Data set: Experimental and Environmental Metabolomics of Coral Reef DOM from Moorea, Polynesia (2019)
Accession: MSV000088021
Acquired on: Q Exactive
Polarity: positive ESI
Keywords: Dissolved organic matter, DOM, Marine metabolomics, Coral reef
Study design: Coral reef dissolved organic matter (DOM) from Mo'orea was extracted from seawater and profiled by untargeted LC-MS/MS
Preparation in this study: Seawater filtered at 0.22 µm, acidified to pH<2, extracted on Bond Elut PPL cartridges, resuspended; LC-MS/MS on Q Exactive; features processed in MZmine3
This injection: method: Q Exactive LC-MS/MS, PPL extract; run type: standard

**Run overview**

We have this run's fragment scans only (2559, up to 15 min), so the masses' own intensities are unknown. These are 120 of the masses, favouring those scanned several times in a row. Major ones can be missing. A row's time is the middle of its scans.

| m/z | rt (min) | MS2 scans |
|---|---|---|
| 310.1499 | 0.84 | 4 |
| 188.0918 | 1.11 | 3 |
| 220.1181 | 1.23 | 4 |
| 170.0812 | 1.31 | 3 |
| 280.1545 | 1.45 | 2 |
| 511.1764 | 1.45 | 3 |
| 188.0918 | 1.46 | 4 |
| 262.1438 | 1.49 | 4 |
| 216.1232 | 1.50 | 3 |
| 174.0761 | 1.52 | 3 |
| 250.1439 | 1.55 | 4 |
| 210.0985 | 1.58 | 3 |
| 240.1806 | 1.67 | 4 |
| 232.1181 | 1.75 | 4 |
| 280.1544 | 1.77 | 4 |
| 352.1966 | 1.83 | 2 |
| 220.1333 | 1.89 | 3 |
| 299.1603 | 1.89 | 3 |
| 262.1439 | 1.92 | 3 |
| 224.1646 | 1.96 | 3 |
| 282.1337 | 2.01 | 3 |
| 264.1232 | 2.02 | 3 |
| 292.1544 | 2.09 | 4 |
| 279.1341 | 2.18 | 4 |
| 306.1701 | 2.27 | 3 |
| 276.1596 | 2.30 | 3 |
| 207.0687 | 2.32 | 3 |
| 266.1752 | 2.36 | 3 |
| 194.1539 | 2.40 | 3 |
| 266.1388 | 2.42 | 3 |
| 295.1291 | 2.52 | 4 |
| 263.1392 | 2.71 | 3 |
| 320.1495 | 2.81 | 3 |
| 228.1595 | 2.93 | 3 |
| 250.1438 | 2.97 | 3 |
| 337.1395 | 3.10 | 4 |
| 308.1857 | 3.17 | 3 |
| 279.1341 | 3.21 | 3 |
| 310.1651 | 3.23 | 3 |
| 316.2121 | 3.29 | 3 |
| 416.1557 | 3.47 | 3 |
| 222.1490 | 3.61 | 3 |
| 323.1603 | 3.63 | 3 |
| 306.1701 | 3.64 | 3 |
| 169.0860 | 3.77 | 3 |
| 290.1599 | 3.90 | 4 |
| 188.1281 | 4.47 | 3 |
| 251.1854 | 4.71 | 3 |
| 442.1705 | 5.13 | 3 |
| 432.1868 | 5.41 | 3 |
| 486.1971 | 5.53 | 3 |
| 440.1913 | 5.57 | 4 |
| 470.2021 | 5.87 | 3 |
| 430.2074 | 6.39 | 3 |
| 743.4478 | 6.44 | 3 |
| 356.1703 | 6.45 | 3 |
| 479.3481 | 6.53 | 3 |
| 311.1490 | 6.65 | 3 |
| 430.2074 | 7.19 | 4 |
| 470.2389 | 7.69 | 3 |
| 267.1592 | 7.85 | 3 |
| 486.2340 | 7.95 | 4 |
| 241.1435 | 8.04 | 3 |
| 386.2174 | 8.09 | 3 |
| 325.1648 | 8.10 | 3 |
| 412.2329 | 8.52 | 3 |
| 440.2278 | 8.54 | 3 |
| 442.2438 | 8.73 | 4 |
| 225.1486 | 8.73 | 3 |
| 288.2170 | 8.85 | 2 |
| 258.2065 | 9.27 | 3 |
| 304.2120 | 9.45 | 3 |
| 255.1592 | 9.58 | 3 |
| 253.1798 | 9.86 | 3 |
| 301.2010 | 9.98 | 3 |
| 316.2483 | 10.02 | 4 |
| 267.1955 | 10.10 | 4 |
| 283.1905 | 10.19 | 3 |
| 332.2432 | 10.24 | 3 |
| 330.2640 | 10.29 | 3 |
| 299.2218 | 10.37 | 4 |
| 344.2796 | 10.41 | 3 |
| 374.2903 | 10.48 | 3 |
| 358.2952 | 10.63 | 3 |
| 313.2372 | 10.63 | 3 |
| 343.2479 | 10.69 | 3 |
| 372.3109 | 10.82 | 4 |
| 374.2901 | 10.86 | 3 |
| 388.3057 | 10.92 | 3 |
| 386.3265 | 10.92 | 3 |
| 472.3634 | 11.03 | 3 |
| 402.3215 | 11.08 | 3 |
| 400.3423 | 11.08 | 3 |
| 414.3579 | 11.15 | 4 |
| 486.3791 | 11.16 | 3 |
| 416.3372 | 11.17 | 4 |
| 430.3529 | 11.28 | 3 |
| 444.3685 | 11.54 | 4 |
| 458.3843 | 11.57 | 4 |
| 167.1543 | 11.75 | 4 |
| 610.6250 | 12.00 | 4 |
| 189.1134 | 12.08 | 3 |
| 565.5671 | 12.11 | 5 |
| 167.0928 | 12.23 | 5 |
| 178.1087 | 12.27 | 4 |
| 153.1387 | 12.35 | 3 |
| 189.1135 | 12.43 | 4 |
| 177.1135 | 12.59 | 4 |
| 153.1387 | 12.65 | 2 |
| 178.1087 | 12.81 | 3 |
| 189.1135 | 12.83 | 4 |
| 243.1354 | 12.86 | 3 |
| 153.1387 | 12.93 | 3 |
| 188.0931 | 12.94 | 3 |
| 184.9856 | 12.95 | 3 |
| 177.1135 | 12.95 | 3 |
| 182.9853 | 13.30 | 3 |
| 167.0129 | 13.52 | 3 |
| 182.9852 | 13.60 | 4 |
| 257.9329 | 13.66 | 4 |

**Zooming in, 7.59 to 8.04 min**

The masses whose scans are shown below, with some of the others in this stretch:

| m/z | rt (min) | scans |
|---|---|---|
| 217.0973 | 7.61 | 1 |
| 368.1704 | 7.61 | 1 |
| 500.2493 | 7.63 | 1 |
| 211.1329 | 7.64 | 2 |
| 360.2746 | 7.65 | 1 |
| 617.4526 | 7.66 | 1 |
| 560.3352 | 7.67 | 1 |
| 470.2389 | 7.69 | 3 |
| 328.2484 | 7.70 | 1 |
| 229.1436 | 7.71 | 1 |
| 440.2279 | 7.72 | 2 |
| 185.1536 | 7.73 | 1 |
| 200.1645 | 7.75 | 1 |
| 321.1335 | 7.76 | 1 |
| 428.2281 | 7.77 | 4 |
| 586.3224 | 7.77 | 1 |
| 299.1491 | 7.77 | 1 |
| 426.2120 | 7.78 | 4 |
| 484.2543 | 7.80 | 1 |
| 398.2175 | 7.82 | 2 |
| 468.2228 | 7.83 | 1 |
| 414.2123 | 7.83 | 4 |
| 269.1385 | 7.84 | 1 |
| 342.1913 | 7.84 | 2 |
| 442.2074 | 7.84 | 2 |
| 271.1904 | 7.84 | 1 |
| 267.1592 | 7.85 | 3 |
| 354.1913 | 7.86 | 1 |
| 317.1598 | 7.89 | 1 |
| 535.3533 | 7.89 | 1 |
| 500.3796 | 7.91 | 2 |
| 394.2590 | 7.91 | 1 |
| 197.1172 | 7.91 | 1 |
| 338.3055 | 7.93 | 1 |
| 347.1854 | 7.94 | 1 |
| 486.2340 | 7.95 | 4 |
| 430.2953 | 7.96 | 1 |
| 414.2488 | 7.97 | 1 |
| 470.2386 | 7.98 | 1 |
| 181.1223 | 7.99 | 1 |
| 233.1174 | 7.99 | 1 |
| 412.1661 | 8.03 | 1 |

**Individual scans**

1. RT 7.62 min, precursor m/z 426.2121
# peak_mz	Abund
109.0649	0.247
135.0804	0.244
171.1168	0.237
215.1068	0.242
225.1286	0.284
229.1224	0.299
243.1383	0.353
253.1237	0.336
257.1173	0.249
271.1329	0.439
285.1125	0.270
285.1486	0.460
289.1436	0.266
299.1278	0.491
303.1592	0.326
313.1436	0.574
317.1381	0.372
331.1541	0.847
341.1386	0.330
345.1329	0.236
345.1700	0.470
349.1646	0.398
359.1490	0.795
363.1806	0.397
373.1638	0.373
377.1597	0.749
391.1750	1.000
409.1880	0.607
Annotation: Likely formula C21H28O8 ([M+NH4]+, ion C21H32NO8+).
Peak formulas, by exact mass:
- 109.0649 C7H9O+
- 135.0804 C9H11O+
- 171.1168 C13H15+
- 215.1068 C14H15O2+
- 229.1224 C15H17O2+
- 243.1383 C16H19O2+
- 285.1486 C18H21O3+
- 289.1436 C17H21O4+
- 299.1278 C18H19O4+
- 303.1592 C18H23O4+
- 313.1436 C19H21O4+
- 317.1381 C18H21O5+
- 331.1541 C19H23O5+
- 341.1386 C20H21O5+
- 345.1329 C19H21O6+
- 345.1700 C20H25O5+
- 349.1646 C19H25O6+ (C2H7NO2 lost)
- 359.1490 C20H23O6+
- 363.1806 C20H27O6+ (CH5NO2 lost)
- 373.1638 C21H25O6+ (2 H2O + NH3 lost)
- 377.1597 C20H25O7+
- 391.1750 C21H27O7+ (H2O + NH3 lost)

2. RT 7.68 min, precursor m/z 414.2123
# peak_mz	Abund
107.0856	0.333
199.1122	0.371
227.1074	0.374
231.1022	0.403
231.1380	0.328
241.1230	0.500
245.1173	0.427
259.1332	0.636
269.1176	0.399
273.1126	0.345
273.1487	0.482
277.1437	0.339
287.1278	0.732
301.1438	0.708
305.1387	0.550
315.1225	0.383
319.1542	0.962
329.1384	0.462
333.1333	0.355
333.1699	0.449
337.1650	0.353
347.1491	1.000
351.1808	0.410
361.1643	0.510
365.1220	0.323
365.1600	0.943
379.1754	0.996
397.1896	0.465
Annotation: Likely formula C20H28O8 ([M+NH4]+, ion C20H32NO8+).
Peak formulas, by exact mass:
- 107.0856 C8H11+
- 199.1122 C14H15O+
- 227.1074 C15H15O2+
- 231.1380 C15H19O2+
- 269.1176 C17H17O3+
- 273.1487 C17H21O3+
- 277.1437 C16H21O4+
- 287.1278 C17H19O4+
- 301.1438 C18H21O4+
- 305.1387 C17H21O5+
- 315.1225 C18H19O5+
- 319.1542 C18H23O5+
- 329.1384 C19H21O5+
- 333.1333 C18H21O6+
- 333.1699 C19H25O5+
- 337.1650 C18H25O6+ (C2H7NO2 lost)
- 347.1491 C19H23O6+
- 351.1808 C19H27O6+ (CH5NO2 lost)
- 361.1643 C20H25O6+ (2 H2O + NH3 lost)
- 365.1600 C19H25O7+
- 379.1754 C20H27O7+ (H2O + NH3 lost)

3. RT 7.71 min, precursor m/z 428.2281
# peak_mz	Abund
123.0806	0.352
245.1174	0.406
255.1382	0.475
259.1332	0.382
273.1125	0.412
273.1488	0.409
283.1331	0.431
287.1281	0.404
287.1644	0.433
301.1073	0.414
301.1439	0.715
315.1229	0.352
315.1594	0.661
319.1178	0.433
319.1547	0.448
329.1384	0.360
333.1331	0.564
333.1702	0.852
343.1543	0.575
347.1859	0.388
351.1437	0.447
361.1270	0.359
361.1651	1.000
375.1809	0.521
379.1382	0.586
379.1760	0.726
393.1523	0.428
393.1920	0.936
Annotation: Likely formula C21H30O8 ([M+NH4]+, ion C21H34NO8+).
Peak formulas, by exact mass:
- 123.0806 C8H11O+
- 283.1331 C18H19O3+
- 287.1644 C18H23O3+
- 301.1439 C18H21O4+
- 315.1229 C18H19O5+
- 315.1594 C19H23O4+
- 319.1547 C18H23O5+
- 329.1384 C19H21O5+
- 333.1331 C18H21O6+
- 333.1702 C19H25O5+
- 343.1543 C20H23O5+
- 347.1859 C20H27O5+
- 351.1437 C18H23O7+
- 361.1651 C20H25O6+
- 375.1809 C21H27O6+ (2 H2O + NH3 lost)
- 379.1760 C20H27O7+
- 393.1920 C21H29O7+ (H2O + NH3 lost)

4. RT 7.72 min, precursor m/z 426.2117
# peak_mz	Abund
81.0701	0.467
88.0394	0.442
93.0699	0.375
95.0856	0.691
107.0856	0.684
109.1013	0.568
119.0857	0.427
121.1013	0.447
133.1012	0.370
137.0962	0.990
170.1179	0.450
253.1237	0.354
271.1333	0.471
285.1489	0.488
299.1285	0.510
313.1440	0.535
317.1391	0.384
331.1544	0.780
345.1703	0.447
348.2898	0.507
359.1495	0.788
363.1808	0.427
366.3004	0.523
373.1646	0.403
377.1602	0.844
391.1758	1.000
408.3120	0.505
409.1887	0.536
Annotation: The ion is C21H32NO8+.
Peak formulas, by exact mass:
- 81.0701 C6H9+
- 93.0699 C7H9+
- 95.0856 C7H11+
- 107.0856 C8H11+
- 109.1013 C8H13+
- 119.0857 C9H11+
- 121.1013 C9H13+
- 133.1012 C10H13+
- 137.0962 C9H13O+
- 170.1179 C9H16NO2+
- 285.1489 C18H21O3+
- 299.1285 C18H19O4+
- 313.1440 C19H21O4+
- 317.1391 C18H21O5+
- 331.1544 C19H23O5+
- 345.1703 C20H25O5+
- 359.1495 C20H23O6+
- 363.1808 C20H27O6+ (CH5NO2 lost)
- 373.1646 C21H25O6+ (2 H2O + NH3 lost)
- 377.1602 C20H25O7+
- 391.1758 C21H27O7+ (H2O + NH3 lost)

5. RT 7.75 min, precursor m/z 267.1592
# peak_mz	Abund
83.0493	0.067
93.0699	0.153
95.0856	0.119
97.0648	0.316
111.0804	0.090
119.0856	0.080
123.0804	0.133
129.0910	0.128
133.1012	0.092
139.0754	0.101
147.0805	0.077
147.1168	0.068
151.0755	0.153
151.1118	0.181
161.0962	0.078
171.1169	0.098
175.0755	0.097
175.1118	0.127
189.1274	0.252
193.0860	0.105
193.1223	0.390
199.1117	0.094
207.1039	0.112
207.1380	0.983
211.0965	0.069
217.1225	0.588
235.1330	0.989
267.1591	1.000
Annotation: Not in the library, but it fragments like Methyl jasmonate (CCC=CCC1C(=O)CCC1CC(=O)OC) offset by +42.0106 = +C2H2O. Ion C15H23O4+, neutral C15H22O4. The formula is firmer than the structure.
Peak formulas, by exact mass:
- 83.0493 C5H7O+
- 93.0699 C7H9+
- 95.0856 C7H11+
- 97.0648 C6H9O+
- 111.0804 C7H11O+
- 119.0856 C9H11+
- 123.0804 C8H11O+
- 133.1012 C10H13+
- 139.0754 C8H11O2+
- 147.0805 C10H11O+
- 147.1168 C11H15+
- 151.0755 C9H11O2+
- 151.1118 C10H15O+
- 161.0962 C11H13O+
- 175.1118 C12H15O+ (C3H8O3 lost)
- 189.1274 C13H17O+ (C2H6O3 lost)
- 193.0860 C11H13O3+ (C4H10O lost)
- 193.1223 C12H17O2+ (C3H6O2 lost)
- 207.1380 C13H19O2+ (C2H4O2 lost)
- 211.0965 C11H15O4+ (C4H8 lost)
- 217.1225 C14H17O2+
- 235.1330 C14H19O3+ (CH4O lost)
- 267.1591 precursor

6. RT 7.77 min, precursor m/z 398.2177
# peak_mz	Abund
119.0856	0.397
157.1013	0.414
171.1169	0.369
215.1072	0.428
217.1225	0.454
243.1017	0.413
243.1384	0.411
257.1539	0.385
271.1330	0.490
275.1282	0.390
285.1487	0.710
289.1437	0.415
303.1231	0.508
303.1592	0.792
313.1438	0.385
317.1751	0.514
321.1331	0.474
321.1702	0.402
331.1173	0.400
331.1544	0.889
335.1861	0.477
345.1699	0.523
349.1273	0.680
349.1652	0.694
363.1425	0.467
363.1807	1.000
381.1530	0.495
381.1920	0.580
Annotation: Likely formula C20H28O7 ([M+NH4]+, ion C20H32NO7+).
Peak formulas, by exact mass:
- 119.0856 C9H11+
- 157.1013 C12H13+
- 171.1169 C13H15+
- 215.1072 C14H15O2+
- 217.1225 C14H17O2+
- 257.1539 C17H21O2+
- 271.1330 C17H19O3+
- 285.1487 C18H21O3+
- 289.1437 C17H21O4+
- 303.1231 C17H19O5+
- 303.1592 C18H23O4+
- 313.1438 C19H21O4+
- 317.1751 C19H25O4+
- 321.1331 C17H21O6+
- 321.1702 C18H25O5+ (C2H7NO2 lost)
- 331.1544 C19H23O5+
- 335.1861 C19H27O5+ (CH5NO2 lost)
- 345.1699 C20H25O5+ (2 H2O + NH3 lost)
- 349.1652 C19H25O6+
- 363.1807 C20H27O6+ (H2O + NH3 lost)
- 381.1920 C20H29O7+ (NH3 lost)

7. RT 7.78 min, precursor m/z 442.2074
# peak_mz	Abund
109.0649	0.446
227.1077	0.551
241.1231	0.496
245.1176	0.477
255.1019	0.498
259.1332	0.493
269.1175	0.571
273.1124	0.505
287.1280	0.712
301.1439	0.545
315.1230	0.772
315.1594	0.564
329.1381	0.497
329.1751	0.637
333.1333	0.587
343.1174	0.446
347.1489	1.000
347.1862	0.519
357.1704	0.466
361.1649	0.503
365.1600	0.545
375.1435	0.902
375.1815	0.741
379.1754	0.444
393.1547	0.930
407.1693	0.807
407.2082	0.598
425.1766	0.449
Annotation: The ion is C21H32NO9+.
Peak formulas, by exact mass:
- 109.0649 C7H9O+
- 227.1077 C15H15O2+
- 241.1231 C16H17O2+
- 245.1176 C15H17O3+
- 259.1332 C16H19O3+
- 301.1439 C18H21O4+
- 315.1230 C18H19O5+
- 315.1594 C19H23O4+
- 329.1381 C19H21O5+
- 329.1751 C20H25O4+
- 333.1333 C18H21O6+
- 343.1174 C19H19O6+
- 347.1489 C19H23O6+
- 347.1862 C20H27O5+ (CH5NO4 lost)
- 361.1649 C20H25O6+
- 365.1600 C19H25O7+ (C2H7NO2 lost)
- 375.1435 C20H23O7+
- 379.1754 C20H27O7+ (CH5NO2 lost)
- 393.1547 C20H25O8+
- 407.1693 C21H27O8+ (H2O + NH3 lost)

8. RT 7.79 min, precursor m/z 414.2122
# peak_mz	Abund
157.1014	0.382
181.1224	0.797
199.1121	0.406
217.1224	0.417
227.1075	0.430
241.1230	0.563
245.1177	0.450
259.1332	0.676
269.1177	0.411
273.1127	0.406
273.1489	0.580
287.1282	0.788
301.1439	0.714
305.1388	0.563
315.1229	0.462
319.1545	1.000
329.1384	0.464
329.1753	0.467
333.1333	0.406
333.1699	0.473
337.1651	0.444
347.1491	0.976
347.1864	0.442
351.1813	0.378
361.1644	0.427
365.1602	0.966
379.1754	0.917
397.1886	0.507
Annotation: Likely formula C20H28O8 ([M+NH4]+, ion C20H32NO8+).
Peak formulas, by exact mass:
- 157.1014 C12H13+
- 181.1224 C11H17O2+
- 199.1121 C14H15O+
- 217.1224 C14H17O2+
- 227.1075 C15H15O2+
- 269.1177 C17H17O3+
- 273.1489 C17H21O3+
- 287.1282 C17H19O4+
- 301.1439 C18H21O4+
- 305.1388 C17H21O5+
- 315.1229 C18H19O5+
- 319.1545 C18H23O5+
- 329.1384 C19H21O5+
- 333.1333 C18H21O6+
- 333.1699 C19H25O5+
- 337.1651 C18H25O6+ (C2H7NO2 lost)
- 347.1491 C19H23O6+
- 351.1813 C19H27O6+ (CH5NO2 lost)
- 361.1644 C20H25O6+ (2 H2O + NH3 lost)
- 365.1602 C19H25O7+
- 379.1754 C20H27O7+ (H2O + NH3 lost)

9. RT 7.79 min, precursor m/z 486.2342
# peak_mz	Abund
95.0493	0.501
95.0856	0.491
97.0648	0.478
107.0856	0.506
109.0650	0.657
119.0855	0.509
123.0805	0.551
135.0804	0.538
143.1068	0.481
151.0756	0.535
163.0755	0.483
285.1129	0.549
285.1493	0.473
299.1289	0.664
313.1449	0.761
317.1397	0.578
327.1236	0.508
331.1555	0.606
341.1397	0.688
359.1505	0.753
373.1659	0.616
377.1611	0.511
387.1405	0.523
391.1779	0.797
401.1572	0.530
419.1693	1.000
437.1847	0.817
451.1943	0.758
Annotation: Likely formula C23H32O10 ([M+NH4]+, ion C23H36NO10+).
Peak formulas, by exact mass:
- 95.0493 C6H7O+
- 95.0856 C7H11+
- 97.0648 C6H9O+
- 107.0856 C8H11+
- 109.0650 C7H9O+
- 119.0855 C9H11+
- 123.0805 C8H11O+
- 135.0804 C9H11O+
- 143.1068 C8H15O2+
- 151.0756 C9H11O2+
- 163.0755 C10H11O2+
- 373.1659 C21H25O6+
- 419.1693 C22H27O8+

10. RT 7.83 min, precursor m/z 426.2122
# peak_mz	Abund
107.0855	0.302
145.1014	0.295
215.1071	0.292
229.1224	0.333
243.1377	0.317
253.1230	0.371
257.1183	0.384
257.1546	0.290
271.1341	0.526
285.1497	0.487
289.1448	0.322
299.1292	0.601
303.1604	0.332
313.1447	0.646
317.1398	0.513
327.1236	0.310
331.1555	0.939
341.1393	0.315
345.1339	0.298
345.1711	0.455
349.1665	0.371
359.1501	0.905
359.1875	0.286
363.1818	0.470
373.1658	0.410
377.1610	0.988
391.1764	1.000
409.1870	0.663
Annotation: Likely formula C21H28O8 ([M+NH4]+, ion C21H32NO8+).
Peak formulas, by exact mass:
- 107.0855 C8H11+
- 145.1014 C11H13+
- 215.1071 C14H15O2+
- 229.1224 C15H17O2+
- 243.1377 C16H19O2+
- 257.1546 C17H21O2+
- 285.1497 C18H21O3+
- 313.1447 C19H21O4+
- 327.1236 C19H19O5+
- 341.1393 C20H21O5+
- 345.1339 C19H21O6+
- 359.1501 C20H23O6+
- 373.1658 C21H25O6+ (2 H2O + NH3 lost)
- 391.1764 C21H27O7+ (H2O + NH3 lost)
- 409.1870 C21H29O8+ (NH3 lost)

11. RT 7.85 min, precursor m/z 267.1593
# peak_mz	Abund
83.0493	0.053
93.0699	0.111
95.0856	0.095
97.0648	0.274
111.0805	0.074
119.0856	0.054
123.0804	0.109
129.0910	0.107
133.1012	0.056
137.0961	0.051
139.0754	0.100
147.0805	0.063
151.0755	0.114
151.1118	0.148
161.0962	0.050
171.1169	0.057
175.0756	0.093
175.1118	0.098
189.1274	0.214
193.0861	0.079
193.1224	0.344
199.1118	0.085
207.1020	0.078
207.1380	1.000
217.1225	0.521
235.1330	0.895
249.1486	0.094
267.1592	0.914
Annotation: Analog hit: Methyl jasmonate | CCC=CCC1C(=O)CCC1CC(=O)OC | [M+H]+ | delta +42.0106 | +C2H2O. Ion C15H23O4+, neutral C15H22O4. The formula is firmer than the structure.
Peak formulas, by exact mass:
- 83.0493 C5H7O+
- 93.0699 C7H9+
- 95.0856 C7H11+
- 97.0648 C6H9O+
- 111.0805 C7H11O+
- 119.0856 C9H11+
- 123.0804 C8H11O+
- 133.1012 C10H13+
- 137.0961 C9H13O+
- 139.0754 C8H11O2+
- 147.0805 C10H11O+
- 151.0755 C9H11O2+
- 151.1118 C10H15O+
- 161.0962 C11H13O+
- 175.1118 C12H15O+ (C3H8O3 lost)
- 189.1274 C13H17O+ (C2H6O3 lost)
- 193.0861 C11H13O3+ (C4H10O lost)
- 193.1224 C12H17O2+ (C3H6O2 lost)
- 207.1020 C12H15O3+ (C3H8O lost)
- 207.1380 C13H19O2+ (C2H4O2 lost)
- 217.1225 C14H17O2+
- 235.1330 C14H19O3+ (CH4O lost)
- 249.1486 C15H21O3+ (H2O lost)
- 267.1592 precursor

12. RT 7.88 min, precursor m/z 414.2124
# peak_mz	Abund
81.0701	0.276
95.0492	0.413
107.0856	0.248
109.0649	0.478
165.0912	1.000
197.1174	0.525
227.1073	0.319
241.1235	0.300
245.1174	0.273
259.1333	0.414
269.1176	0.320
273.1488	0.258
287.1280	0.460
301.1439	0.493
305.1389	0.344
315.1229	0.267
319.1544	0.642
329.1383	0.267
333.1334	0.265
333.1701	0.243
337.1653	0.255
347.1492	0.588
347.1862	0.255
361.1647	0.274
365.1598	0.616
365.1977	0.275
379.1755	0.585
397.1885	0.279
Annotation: The ion is C20H32NO8+.
Peak formulas, by exact mass:
- 81.0701 C6H9+
- 95.0492 C6H7O+
- 107.0856 C8H11+
- 109.0649 C7H9O+
- 165.0912 C10H13O2+
- 197.1174 C11H17O3+
- 227.1073 C15H15O2+
- 269.1176 C17H17O3+
- 273.1488 C17H21O3+
- 287.1280 C17H19O4+
- 301.1439 C18H21O4+
- 305.1389 C17H21O5+
- 315.1229 C18H19O5+
- 319.1544 C18H23O5+
- 329.1383 C19H21O5+
- 333.1334 C18H21O6+
- 333.1701 C19H25O5+
- 337.1653 C18H25O6+ (C2H7NO2 lost)
- 347.1492 C19H23O6+
- 361.1647 C20H25O6+ (2 H2O + NH3 lost)
- 365.1598 C19H25O7+
- 379.1755 C20H27O7+ (H2O + NH3 lost)

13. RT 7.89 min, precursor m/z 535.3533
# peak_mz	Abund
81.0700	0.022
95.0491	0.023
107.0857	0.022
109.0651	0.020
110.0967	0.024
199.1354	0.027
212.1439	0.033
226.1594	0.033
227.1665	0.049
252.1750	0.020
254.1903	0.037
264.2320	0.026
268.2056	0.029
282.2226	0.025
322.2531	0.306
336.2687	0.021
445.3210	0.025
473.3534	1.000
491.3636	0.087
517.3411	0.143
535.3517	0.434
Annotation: Ion formula probably C33H47N2O4+.
Peak formulas, by exact mass:
- 322.2531 C23H32N+
- 473.3534 C32H45N2O+ (CH2O3 lost)
- 491.3636 C32H47N2O2+ (CO2 lost)
- 535.3517 precursor

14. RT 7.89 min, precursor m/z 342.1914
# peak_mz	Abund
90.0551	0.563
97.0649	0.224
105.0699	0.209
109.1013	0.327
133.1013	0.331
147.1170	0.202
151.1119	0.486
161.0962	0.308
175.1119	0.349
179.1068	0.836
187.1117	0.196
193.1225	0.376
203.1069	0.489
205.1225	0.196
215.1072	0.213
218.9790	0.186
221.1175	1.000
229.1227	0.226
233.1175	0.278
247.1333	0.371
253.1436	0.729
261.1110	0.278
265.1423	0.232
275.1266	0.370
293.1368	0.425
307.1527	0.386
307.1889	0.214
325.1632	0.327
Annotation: The ion is C17H28NO6+.
Peak formulas, by exact mass:
- 90.0551 C3H8NO2+
- 97.0649 C6H9O+
- 105.0699 C8H9+
- 109.1013 C8H13+
- 133.1013 C10H13+
- 147.1170 C11H15+
- 151.1119 C10H15O+
- 161.0962 C11H13O+
- 175.1119 C12H15O+
- 179.1068 C11H15O2+
- 187.1117 C13H15O+
- 193.1225 C12H17O2+
- 205.1225 C13H17O2+
- 215.1072 C14H15O2+
- 221.1175 C13H17O3+
- 229.1227 C15H17O2+
- 233.1175 C14H17O3+
- 247.1333 C15H19O3+
- 253.1436 C14H21O4+ (C3H7NO2 lost)

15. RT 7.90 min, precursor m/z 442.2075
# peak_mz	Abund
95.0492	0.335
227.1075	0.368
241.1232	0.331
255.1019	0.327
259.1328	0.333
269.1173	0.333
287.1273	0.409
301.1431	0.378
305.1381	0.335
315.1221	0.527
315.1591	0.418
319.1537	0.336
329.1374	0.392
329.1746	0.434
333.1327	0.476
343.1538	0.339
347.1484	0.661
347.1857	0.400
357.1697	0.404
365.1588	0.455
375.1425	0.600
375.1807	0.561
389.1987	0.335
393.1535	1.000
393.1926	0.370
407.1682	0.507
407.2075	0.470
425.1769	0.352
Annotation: Likely formula C21H28O9 ([M+NH4]+, ion C21H32NO9+).
Peak formulas, by exact mass:
- 95.0492 C6H7O+
- 227.1075 C15H15O2+
- 241.1232 C16H17O2+
- 259.1328 C16H19O3+
- 301.1431 C18H21O4+
- 305.1381 C17H21O5+
- 315.1221 C18H19O5+
- 315.1591 C19H23O4+
- 319.1537 C18H23O5+
- 329.1746 C20H25O4+
- 333.1327 C18H21O6+
- 343.1538 C20H23O5+
- 347.1484 C19H23O6+
- 347.1857 C20H27O5+ (CH5NO4 lost)
- 365.1588 C19H25O7+ (C2H7NO2 lost)
- 393.1535 C20H25O8+

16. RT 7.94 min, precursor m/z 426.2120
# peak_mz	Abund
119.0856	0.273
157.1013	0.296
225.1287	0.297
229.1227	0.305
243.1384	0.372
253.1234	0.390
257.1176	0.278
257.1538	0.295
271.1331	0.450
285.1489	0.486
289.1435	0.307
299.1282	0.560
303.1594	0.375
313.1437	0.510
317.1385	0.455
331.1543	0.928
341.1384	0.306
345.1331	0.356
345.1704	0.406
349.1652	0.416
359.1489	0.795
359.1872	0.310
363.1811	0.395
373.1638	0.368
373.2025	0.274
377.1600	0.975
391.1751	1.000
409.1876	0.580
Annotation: Likely formula C21H28O8 ([M+NH4]+, ion C21H32NO8+).
Peak formulas, by exact mass:
- 119.0856 C9H11+
- 157.1013 C12H13+
- 229.1227 C15H17O2+
- 243.1384 C16H19O2+
- 257.1538 C17H21O2+
- 285.1489 C18H21O3+
- 289.1435 C17H21O4+
- 299.1282 C18H19O4+
- 303.1594 C18H23O4+
- 313.1437 C19H21O4+
- 317.1385 C18H21O5+
- 331.1543 C19H23O5+
- 341.1384 C20H21O5+
- 345.1331 C19H21O6+
- 345.1704 C20H25O5+
- 349.1652 C19H25O6+ (C2H7NO2 lost)
- 359.1489 C20H23O6+
- 363.1811 C20H27O6+ (CH5NO2 lost)
- 373.1638 C21H25O6+ (2 H2O + NH3 lost)
- 377.1600 C20H25O7+
- 391.1751 C21H27O7+ (H2O + NH3 lost)

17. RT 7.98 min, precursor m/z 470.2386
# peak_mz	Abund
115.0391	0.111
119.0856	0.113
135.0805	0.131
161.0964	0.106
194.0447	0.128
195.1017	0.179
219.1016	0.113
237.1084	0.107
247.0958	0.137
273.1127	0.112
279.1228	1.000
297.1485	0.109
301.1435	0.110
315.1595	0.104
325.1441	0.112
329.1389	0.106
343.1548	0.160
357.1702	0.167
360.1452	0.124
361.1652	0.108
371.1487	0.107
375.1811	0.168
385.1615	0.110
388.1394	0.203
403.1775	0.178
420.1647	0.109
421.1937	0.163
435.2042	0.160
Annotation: Likely formula C23H32O9 ([M+NH4]+, ion C23H36NO9+).
Peak formulas, by exact mass:
- 115.0391 C5H7O3+
- 119.0856 C9H11+
- 135.0805 C9H11O+
- 161.0964 C11H13O+
- 194.0447 C9H8NO4+
- 195.1017 C11H15O3+
- 219.1016 C13H15O3+
- 247.0958 C14H15O4+
- 279.1228 C15H19O5+
- 325.1441 C20H21O4+
- 343.1548 C20H23O5+
- 357.1702 C21H25O5+
- 361.1652 C20H25O6+
- 371.1487 C21H23O6+
- 375.1811 C21H27O6+

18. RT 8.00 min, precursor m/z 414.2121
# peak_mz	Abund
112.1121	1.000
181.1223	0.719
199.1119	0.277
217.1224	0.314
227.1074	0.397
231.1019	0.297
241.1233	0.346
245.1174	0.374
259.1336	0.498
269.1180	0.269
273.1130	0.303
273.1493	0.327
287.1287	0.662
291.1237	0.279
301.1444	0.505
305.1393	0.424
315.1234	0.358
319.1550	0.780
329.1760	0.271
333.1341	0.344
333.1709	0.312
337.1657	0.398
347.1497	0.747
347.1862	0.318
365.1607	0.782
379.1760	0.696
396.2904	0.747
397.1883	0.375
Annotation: The ion is C20H32NO8+.
Peak formulas, by exact mass:
- 181.1223 C11H17O2+
- 199.1119 C14H15O+
- 217.1224 C14H17O2+
- 227.1074 C15H15O2+
- 269.1180 C17H17O3+
- 273.1493 C17H21O3+
- 287.1287 C17H19O4+
- 301.1444 C18H21O4+
- 305.1393 C17H21O5+
- 315.1234 C18H19O5+
- 319.1550 C18H23O5+
- 333.1341 C18H21O6+
- 333.1709 C19H25O5+
- 337.1657 C18H25O6+ (C2H7NO2 lost)
- 347.1497 C19H23O6+
- 365.1607 C19H25O7+
- 379.1760 C20H27O7+ (H2O + NH3 lost)

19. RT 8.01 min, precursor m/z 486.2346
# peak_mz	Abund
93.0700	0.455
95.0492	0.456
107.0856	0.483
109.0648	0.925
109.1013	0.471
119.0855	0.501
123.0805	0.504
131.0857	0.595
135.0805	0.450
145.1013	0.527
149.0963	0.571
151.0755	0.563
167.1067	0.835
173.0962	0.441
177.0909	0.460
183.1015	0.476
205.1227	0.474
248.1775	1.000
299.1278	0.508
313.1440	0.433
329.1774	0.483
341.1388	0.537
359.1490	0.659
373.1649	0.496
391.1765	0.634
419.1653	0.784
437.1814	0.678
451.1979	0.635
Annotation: Likely formula C23H32O10 ([M+NH4]+, ion C23H36NO10+).
Peak formulas, by exact mass:
- 93.0700 C7H9+
- 95.0492 C6H7O+
- 107.0856 C8H11+
- 109.0648 C7H9O+
- 109.1013 C8H13+
- 119.0855 C9H11+
- 123.0805 C8H11O+
- 131.0857 C10H11+
- 135.0805 C9H11O+
- 145.1013 C11H13+
- 149.0963 C10H13O+
- 151.0755 C9H11O2+
- 167.1067 C10H15O2+
- 173.0962 C12H13O+
- 177.0909 C11H13O2+
- 183.1015 C10H15O3+
- 205.1227 C13H17O2+
- 248.1775 C16H24O2+•
- 341.1388 C20H21O5+
- 359.1490 C20H23O6+
- 373.1649 C21H25O6+
- 391.1765 C21H27O7+
- 437.1814 C22H29O9+
- 451.1979 C23H31O9+ (H2O + NH3 lost)

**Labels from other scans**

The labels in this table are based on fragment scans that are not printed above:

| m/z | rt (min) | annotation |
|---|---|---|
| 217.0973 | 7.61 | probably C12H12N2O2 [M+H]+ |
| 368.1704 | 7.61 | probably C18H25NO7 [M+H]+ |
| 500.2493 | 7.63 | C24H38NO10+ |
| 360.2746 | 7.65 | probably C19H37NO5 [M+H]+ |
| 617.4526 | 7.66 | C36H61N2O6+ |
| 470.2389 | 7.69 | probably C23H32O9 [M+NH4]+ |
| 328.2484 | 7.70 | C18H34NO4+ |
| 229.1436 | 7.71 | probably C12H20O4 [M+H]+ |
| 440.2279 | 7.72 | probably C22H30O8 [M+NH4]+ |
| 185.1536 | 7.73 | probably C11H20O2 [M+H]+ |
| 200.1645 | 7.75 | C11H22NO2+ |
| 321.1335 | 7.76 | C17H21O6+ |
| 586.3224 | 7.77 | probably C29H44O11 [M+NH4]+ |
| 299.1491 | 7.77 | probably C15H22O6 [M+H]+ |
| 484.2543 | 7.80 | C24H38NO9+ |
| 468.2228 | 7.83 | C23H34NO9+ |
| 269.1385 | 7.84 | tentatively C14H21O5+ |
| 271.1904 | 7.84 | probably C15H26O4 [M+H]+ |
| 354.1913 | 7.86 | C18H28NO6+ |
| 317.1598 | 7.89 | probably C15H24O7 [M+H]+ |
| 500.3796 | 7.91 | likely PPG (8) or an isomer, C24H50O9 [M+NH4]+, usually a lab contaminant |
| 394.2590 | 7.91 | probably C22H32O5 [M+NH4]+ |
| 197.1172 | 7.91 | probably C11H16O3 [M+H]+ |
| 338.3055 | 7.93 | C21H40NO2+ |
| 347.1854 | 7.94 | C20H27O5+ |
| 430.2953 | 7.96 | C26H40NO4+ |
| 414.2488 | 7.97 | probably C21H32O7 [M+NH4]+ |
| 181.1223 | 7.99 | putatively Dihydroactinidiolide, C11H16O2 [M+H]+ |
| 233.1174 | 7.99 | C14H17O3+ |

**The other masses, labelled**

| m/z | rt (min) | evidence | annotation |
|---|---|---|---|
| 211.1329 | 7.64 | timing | probably [M+H-H2O]+ of the molecule that gives 229.1436 (C12H20O4) |
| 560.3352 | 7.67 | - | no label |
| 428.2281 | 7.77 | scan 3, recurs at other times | probably C21H30O8 [M+NH4]+ (perhaps background, or a peak's tail) |
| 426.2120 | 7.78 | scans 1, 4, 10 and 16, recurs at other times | probably C21H28O8 [M+NH4]+ (perhaps background, or a peak's tail) |
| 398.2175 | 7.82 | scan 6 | probably C20H28O7 [M+NH4]+ |
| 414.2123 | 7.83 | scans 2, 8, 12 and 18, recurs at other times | probably C20H28O8 [M+NH4]+ (perhaps background, or a peak's tail) |
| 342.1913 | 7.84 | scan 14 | C17H28NO6+ |
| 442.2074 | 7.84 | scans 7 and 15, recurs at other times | probably C21H28O9 [M+NH4]+ (perhaps background, or a peak's tail) |
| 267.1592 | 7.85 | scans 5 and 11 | probably C15H22O4 [M+H]+ |
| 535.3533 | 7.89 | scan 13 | tentatively C33H47N2O4+ |
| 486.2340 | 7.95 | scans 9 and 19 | probably C23H32O10 [M+NH4]+ |
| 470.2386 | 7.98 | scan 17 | probably C23H32O9 [M+NH4]+ |
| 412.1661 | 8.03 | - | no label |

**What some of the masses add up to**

- At 7.71 min, 2 masses probably come from one molecule, C12H20O4: 229.1436 [M+H]+ and 211.1329 [M+H-H2O]+.